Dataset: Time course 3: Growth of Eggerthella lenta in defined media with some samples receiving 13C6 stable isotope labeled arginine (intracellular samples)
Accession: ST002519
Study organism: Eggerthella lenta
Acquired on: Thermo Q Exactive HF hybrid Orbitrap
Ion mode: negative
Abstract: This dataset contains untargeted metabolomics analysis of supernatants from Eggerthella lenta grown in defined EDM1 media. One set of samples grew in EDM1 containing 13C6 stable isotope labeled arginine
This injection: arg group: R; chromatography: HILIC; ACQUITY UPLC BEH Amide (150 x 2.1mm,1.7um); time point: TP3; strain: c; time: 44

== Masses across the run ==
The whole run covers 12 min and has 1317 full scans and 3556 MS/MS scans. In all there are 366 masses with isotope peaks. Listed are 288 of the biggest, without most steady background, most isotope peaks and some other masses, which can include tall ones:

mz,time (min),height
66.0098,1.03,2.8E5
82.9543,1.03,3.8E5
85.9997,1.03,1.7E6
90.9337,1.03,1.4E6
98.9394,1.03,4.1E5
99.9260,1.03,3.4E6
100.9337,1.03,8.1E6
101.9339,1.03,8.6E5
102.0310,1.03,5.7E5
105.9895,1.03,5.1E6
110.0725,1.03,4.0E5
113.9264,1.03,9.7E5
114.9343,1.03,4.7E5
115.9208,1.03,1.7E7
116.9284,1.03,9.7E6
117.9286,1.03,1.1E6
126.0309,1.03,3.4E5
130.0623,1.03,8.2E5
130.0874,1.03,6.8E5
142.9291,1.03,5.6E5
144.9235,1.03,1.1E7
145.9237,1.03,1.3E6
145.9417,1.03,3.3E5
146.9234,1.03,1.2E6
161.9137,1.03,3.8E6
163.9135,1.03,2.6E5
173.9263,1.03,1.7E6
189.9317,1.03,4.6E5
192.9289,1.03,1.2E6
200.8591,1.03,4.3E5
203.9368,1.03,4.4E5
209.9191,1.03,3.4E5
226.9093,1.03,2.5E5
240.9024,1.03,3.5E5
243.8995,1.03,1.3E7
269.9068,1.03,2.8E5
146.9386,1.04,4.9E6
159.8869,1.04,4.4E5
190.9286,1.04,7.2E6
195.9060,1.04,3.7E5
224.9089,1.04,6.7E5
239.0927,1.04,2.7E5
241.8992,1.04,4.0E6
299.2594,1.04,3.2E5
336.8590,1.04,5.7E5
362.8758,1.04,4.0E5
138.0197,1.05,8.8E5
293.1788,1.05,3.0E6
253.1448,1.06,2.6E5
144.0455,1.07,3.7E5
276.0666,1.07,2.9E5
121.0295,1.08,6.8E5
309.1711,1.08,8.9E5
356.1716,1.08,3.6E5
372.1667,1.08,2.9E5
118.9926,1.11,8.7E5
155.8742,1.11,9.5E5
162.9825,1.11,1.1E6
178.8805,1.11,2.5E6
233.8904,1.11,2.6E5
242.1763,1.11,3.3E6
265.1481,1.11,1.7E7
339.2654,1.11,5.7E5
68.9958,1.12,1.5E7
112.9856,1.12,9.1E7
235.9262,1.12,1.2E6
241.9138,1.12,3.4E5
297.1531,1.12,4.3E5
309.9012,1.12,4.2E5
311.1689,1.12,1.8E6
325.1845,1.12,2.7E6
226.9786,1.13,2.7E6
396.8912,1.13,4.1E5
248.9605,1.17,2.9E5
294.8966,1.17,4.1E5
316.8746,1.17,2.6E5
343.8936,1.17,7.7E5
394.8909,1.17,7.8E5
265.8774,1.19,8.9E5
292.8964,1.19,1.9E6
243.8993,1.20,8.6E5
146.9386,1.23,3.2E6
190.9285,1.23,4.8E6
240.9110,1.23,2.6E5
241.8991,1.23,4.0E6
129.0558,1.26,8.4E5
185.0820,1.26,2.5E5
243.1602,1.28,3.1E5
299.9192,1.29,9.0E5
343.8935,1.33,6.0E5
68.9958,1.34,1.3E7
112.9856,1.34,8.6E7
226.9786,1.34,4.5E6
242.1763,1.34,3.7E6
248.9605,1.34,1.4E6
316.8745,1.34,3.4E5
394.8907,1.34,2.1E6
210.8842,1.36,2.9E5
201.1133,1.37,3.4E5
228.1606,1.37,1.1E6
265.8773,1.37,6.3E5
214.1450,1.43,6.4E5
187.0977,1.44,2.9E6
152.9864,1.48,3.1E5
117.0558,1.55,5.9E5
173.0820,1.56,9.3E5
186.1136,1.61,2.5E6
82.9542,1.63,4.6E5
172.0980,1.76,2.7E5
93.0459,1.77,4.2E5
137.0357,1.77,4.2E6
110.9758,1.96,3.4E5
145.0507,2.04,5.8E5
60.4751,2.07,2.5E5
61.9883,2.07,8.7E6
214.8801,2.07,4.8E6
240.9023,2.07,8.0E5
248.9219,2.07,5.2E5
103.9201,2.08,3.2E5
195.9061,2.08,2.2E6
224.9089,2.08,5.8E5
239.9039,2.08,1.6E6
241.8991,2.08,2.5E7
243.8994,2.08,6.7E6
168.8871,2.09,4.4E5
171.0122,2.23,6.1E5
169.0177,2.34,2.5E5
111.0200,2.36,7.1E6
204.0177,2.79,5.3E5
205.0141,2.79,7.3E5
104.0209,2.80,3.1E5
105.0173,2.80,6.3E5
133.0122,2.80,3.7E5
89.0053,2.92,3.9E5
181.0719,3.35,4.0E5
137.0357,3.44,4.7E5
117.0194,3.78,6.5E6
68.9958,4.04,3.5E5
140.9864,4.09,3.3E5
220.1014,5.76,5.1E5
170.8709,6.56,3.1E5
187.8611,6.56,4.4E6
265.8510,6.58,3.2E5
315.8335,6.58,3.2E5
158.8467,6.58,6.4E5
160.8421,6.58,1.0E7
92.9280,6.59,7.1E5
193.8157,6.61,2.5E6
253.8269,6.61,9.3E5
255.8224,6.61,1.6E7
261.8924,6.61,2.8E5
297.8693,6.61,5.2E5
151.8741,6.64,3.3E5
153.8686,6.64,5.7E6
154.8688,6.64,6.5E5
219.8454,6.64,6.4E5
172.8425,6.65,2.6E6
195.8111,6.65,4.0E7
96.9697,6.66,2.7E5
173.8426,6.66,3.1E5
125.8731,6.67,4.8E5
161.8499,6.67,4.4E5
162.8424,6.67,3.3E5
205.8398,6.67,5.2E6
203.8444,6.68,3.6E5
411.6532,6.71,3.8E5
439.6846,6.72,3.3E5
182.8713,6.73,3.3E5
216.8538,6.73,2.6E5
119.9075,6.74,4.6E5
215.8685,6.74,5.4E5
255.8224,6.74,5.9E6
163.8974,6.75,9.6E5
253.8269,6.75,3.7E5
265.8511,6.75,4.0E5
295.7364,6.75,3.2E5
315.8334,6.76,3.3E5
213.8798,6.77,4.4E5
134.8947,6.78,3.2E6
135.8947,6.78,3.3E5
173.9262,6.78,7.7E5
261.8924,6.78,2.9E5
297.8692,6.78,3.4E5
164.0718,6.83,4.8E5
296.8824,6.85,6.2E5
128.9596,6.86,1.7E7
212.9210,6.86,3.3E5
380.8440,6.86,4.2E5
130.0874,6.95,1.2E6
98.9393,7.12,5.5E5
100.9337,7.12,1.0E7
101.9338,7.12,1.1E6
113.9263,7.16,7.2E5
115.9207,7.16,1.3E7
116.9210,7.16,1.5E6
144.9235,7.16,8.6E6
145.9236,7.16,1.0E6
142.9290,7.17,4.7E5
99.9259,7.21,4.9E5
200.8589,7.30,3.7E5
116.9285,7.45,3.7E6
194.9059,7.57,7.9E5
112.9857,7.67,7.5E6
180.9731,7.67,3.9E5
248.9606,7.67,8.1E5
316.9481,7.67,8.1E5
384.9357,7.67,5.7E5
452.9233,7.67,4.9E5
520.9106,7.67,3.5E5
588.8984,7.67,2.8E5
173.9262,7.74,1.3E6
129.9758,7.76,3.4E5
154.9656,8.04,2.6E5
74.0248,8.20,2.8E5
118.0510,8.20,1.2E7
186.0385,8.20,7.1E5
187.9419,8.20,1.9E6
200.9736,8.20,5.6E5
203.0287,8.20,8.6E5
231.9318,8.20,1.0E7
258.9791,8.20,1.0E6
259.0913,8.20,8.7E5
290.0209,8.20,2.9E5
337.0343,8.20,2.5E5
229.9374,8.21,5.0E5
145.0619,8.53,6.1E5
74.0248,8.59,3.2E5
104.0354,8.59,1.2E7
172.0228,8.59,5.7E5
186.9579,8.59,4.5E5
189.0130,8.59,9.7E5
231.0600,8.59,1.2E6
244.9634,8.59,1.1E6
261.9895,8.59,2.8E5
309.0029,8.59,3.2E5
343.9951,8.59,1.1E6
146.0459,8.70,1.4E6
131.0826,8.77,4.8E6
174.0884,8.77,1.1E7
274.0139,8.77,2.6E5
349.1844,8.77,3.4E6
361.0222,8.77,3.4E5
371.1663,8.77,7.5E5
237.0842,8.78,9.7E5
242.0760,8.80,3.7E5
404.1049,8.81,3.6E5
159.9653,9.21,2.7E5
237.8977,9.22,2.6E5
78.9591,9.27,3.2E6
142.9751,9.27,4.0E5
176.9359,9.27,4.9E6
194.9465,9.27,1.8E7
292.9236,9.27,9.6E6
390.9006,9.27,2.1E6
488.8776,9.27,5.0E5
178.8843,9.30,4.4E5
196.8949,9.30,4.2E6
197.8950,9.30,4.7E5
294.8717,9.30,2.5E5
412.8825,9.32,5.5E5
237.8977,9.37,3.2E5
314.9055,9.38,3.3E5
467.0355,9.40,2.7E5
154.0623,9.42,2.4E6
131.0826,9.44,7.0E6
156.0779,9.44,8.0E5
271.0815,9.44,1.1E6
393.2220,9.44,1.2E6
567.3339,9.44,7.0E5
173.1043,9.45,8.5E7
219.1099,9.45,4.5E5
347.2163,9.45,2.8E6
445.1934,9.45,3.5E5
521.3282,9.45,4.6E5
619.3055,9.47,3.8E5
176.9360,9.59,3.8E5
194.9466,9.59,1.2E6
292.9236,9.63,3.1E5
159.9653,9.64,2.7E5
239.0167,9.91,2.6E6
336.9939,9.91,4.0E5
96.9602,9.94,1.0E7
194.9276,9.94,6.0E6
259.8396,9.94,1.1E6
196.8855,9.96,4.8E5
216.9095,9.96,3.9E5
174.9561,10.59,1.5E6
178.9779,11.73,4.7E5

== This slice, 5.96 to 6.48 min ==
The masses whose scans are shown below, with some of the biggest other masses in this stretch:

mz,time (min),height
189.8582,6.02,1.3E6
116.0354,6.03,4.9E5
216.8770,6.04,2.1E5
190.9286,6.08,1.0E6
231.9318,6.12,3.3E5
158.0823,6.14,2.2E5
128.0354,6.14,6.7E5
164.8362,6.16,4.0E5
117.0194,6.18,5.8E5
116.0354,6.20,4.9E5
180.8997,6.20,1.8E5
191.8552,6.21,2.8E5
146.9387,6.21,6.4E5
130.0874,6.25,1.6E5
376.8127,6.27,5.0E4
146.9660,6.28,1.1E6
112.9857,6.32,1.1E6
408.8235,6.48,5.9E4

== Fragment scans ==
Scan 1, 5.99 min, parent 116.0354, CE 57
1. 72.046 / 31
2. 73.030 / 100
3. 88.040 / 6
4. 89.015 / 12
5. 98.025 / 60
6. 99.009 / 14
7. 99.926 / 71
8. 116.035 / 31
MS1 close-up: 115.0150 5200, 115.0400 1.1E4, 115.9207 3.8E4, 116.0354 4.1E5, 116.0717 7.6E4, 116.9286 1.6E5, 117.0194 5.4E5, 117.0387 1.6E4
Ion formula C4H6NO3-; adduct and structure open.
Peaks: 72.046 C3H6NO- (loss of CO2); 73.030 C3H5O2- (loss of HNCO); 88.040 C3H6NO2- (loss of CO); 98.025 C4H4NO2- (loss of H2O); 99.009 C4H3O3- (loss of NH3); 116.035 precursor

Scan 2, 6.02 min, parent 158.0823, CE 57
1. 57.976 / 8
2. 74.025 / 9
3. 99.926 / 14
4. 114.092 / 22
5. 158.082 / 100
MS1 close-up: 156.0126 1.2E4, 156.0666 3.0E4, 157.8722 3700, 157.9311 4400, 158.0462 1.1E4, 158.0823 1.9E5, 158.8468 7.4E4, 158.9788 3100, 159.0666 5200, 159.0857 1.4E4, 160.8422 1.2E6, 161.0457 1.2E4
C7H12NO3-; most likely C7H13NO3 as [M-H]-. No structure assigned. Class: Carboxylic acids and derivatives.
Structure candidates for C7H13NO3 [M-H]-, most likely first: 2-methylbutyrylglycine, CCC(C)C(=O)NCC(=O)O, p=33%; 2-(2,2-dimethylpropanoylamino)acetic acid, CC(C)(C)C(=O)NCC(=O)O, p=14%; Isovalerylglycine, CC(C)CC(=O)NCC(=O)O, p=3%; not listed, p=50%
Peaks: 74.025 C2H4NO2- (loss of C5H8O); 114.092 C6H12NO- (loss of CO2); 158.082 precursor

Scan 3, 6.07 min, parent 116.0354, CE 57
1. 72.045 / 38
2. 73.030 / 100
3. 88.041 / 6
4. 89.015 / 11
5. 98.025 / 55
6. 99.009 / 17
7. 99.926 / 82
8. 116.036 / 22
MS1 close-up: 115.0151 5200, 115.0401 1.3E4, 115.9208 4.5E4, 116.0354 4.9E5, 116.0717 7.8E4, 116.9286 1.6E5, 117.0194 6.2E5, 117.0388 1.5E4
Ion formula C4H6NO3-; adduct and structure open.
Peaks: 72.045 C3H6NO- (loss of CO2); 73.030 C3H5O2- (loss of HNCO); 88.041 C3H6NO2- (loss of CO); 98.025 C4H4NO2- (loss of H2O); 99.009 C4H3O3- (loss of NH3); 116.036 precursor

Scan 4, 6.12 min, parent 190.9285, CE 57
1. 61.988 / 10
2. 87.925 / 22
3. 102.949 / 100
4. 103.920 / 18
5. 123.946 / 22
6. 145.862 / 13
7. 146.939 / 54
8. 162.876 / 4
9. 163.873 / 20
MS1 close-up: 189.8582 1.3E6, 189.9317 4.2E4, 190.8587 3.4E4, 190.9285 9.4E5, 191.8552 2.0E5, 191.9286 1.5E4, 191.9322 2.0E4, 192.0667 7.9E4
Reads as inorganic or metal-containing ion.

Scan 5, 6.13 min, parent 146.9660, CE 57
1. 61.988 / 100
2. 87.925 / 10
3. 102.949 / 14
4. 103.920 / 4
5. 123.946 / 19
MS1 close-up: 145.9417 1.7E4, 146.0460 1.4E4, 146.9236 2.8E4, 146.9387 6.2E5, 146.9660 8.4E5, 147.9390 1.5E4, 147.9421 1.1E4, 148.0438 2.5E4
Reads as inorganic or metal-containing ion. A better scan would help confirm this.

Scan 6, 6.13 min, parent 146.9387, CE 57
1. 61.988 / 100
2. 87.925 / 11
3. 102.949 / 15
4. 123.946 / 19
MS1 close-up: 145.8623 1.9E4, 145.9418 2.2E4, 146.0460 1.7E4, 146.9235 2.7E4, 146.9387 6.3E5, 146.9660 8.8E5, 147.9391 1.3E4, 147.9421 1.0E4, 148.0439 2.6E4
Reads as inorganic or metal-containing ion. The spectrum may be mixed.

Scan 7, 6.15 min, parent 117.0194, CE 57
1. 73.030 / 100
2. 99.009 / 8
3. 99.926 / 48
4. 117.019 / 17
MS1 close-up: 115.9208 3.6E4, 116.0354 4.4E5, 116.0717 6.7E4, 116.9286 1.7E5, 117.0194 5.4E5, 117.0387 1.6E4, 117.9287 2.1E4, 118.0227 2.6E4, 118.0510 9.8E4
Likely Succinic acid, O=C(O)CCC(=O)O (C4H6O4, [M-H]-).
Structure candidates for C4H6O4 [M-H]-, most likely first: Succinic acid, O=C(O)CCC(=O)O, p=75%; not listed, p=25%
Peaks: 73.030 C3H5O2- (loss of CO2); 99.009 C4H3O3- (loss of H2O); 117.019 precursor

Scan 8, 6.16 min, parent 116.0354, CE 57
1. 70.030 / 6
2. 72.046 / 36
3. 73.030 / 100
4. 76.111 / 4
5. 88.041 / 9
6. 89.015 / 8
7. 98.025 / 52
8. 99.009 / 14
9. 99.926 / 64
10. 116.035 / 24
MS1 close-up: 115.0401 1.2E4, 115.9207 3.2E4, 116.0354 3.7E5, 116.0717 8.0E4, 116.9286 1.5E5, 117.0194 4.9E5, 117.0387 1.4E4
Ion formula C4H6NO3-; adduct and structure open.
Peaks: 70.030 C3H4NO- (loss of CH2O2); 72.046 C3H6NO- (loss of CO2); 73.030 C3H5O2- (loss of HNCO); 88.041 C3H6NO2- (loss of CO); 98.025 C4H4NO2- (loss of H2O); 99.009 C4H3O3- (loss of NH3); 116.035 precursor

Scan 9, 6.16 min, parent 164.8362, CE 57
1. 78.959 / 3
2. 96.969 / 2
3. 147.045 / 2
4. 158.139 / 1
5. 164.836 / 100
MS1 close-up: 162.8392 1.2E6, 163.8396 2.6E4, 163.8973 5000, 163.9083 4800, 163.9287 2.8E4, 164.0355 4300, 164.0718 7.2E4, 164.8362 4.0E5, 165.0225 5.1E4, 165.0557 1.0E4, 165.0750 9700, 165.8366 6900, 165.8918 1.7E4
Reads as inorganic or metal-containing ion. A better scan would help confirm this.

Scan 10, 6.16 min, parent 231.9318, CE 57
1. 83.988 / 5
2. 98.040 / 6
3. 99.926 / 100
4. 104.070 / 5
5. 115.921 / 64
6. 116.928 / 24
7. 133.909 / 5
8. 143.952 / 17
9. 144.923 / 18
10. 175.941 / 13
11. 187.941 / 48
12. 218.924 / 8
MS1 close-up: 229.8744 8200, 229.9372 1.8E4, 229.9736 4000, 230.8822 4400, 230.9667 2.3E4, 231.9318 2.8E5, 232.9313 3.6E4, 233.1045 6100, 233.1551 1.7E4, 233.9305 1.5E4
Reads as inorganic or metal-containing ion.

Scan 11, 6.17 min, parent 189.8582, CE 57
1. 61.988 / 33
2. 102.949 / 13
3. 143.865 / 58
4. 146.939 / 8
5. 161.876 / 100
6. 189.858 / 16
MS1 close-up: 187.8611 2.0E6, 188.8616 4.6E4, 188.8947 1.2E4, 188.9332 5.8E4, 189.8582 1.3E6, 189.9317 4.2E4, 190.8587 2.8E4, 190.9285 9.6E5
Reads as inorganic or metal-containing ion.

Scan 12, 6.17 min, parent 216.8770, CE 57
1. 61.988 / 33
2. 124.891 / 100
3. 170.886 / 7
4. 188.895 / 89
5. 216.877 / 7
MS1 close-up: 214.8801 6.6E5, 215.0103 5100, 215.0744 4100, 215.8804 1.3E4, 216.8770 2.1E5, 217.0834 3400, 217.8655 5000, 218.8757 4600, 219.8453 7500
Reads as inorganic or metal-containing ion.

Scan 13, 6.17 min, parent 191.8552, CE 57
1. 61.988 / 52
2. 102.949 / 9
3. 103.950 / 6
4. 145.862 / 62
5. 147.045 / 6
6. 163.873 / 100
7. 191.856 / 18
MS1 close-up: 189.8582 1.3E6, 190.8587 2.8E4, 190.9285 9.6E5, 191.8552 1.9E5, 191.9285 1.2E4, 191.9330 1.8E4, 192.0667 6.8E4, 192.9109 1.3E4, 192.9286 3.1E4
Reads as inorganic or metal-containing ion.

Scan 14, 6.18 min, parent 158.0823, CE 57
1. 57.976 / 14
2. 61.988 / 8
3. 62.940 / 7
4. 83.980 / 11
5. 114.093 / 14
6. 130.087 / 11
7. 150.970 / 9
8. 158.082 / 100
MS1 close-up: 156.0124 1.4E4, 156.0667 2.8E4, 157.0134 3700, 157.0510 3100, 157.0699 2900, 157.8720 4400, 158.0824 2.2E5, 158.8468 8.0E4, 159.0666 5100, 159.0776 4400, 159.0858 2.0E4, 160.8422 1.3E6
Best ion formula, uncertain: C7H12NO3-.

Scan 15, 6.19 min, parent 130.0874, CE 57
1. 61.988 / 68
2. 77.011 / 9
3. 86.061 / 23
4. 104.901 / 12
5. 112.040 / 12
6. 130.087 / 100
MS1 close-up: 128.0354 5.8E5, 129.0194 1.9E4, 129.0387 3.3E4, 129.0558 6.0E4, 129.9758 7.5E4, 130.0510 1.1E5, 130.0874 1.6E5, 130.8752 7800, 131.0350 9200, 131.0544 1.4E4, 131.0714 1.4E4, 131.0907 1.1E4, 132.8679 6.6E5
Ion formula C6H12NO2-; adduct and structure open. The spectrum may be mixed.

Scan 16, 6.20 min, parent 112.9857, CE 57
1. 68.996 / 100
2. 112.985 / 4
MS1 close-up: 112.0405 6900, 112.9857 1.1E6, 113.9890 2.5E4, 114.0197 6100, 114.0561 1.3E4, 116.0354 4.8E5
Likely Trifluoroacetic acid, O=C(O)C(F)(F)F (C2HF3O2, [M-H]-). A better scan would help confirm this.
Structure candidates for C2HF3O2 [M-H]-, most likely first: Trifluoroacetic acid, O=C(O)C(F)(F)F, p=76%; not listed, p=24%
Peaks: 68.996 CF3- (loss of CO2); 112.985 precursor

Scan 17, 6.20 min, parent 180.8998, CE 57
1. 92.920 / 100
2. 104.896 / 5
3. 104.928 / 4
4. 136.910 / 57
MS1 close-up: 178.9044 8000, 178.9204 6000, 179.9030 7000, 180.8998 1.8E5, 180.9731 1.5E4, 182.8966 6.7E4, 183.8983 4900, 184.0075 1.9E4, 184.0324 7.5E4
Reads as inorganic or metal-containing ion.

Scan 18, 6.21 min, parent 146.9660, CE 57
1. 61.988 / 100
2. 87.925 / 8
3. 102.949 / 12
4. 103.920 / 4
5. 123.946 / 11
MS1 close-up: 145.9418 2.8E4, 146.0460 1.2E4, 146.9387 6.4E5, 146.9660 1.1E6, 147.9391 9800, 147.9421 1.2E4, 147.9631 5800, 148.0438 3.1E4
Reads as inorganic or metal-containing ion. A better scan would help confirm this.

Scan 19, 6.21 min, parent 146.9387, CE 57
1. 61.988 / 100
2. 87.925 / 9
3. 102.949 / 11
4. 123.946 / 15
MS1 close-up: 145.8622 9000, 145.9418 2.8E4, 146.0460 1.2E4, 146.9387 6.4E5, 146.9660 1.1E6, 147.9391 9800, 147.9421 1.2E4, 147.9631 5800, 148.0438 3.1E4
Reads as inorganic or metal-containing ion. The spectrum may be mixed.

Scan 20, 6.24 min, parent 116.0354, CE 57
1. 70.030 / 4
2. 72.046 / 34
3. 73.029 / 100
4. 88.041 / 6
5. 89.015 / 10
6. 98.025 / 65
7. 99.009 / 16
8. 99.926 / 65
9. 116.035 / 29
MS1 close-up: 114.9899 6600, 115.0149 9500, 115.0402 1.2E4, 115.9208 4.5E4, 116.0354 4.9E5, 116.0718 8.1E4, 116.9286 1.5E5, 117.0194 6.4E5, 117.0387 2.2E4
Ion formula C4H6NO3-; adduct and structure open.
Peaks: 70.030 C3H4NO- (loss of CH2O2); 72.046 C3H6NO- (loss of CO2); 73.029 C3H5O2- (loss of HNCO); 88.041 C3H6NO2- (loss of CO); 98.025 C4H4NO2- (loss of H2O); 99.009 C4H3O3- (loss of NH3); 116.035 precursor

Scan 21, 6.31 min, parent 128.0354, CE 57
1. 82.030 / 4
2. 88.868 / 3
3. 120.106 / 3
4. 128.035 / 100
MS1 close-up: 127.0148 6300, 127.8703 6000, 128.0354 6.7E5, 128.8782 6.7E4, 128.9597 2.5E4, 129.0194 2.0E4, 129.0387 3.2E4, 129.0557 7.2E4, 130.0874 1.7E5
Ion formula C5H6NO3-; adduct and structure open.

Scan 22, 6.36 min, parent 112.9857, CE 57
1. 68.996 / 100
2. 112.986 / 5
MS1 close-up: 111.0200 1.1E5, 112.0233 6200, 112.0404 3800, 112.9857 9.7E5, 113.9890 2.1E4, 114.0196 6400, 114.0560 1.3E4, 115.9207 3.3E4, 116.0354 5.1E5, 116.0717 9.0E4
Tentatively Trifluoroacetic acid, O=C(O)C(F)(F)F (C2HF3O2, [M-H]-). A better scan would help confirm this.
Structure candidates for C2HF3O2 [M-H]-, most likely first: Trifluoroacetic acid, O=C(O)C(F)(F)F, p=66%; 2,2-difluoro-2-hydroxyacetyl fluoride, O=C(F)C(O)(F)F, p=4%; not listed, p=30%
Peaks: 68.996 CF3- (loss of CO2); 112.986 precursor

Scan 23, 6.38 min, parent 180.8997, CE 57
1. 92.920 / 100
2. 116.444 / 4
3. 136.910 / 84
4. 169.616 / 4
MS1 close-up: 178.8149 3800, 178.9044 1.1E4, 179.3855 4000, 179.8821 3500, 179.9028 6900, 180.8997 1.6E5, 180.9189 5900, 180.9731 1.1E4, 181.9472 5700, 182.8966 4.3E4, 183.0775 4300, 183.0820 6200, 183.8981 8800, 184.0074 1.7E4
Reads as inorganic or metal-containing ion. A better scan would help confirm this.

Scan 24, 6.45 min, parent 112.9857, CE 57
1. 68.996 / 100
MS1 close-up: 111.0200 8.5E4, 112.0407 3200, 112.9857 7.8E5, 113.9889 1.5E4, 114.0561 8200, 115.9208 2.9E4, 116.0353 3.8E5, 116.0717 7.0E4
Tentatively Trifluoroacetic acid, O=C(O)C(F)(F)F or a related isomer (C2HF3O2, [M-H]-). Class: Carboxylic acids and derivatives.
Structure candidates for C2HF3O2 [M-H]-, most likely first: Trifluoroacetic acid, O=C(O)C(F)(F)F, p=48%; not listed, p=52%
Peaks: 68.996 CF3- (loss of CO2)

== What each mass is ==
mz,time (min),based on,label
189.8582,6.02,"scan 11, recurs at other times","probably an inorganic or metal-containing ion (perhaps background, or a peak's tail)"
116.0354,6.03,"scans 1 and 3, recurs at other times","C4H6NO3- (perhaps background, or a peak's tail)"
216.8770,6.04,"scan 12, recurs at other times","probably an inorganic or metal-containing ion (perhaps background, or a peak's tail)"
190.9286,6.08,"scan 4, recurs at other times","probably an inorganic or metal-containing ion (perhaps background, or a peak's tail)"
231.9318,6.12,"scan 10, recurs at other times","probably an inorganic or metal-containing ion (perhaps background, or a peak's tail)"
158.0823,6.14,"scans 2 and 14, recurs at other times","probably C7H13NO3 [M-H]- (perhaps background, or a peak's tail)"
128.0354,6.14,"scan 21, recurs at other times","probably C5H6NO3- (perhaps background, or a peak's tail)"
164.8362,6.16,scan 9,probably an inorganic or metal-containing ion
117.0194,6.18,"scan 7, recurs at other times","likely Succinic acid, C4H6O4 [M-H]- (perhaps background, or a peak's tail)"
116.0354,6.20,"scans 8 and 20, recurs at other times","C4H6NO3- (perhaps background, or a peak's tail)"
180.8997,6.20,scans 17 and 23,probably an inorganic or metal-containing ion
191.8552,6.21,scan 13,probably an inorganic or metal-containing ion
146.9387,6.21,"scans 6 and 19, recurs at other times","probably an inorganic or metal-containing ion (perhaps background, or a peak's tail)"
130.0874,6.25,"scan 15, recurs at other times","probably C6H12NO2- (the spectrum may be mixed) (perhaps background, or a peak's tail)"
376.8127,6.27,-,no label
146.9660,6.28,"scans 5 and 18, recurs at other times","probably an inorganic or metal-containing ion (perhaps background, or a peak's tail)"
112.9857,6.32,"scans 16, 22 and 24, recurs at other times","likely Trifluoroacetic acid, C2HF3O2 [M-H]-, usually a lab contaminant (perhaps background, or a peak's tail)"
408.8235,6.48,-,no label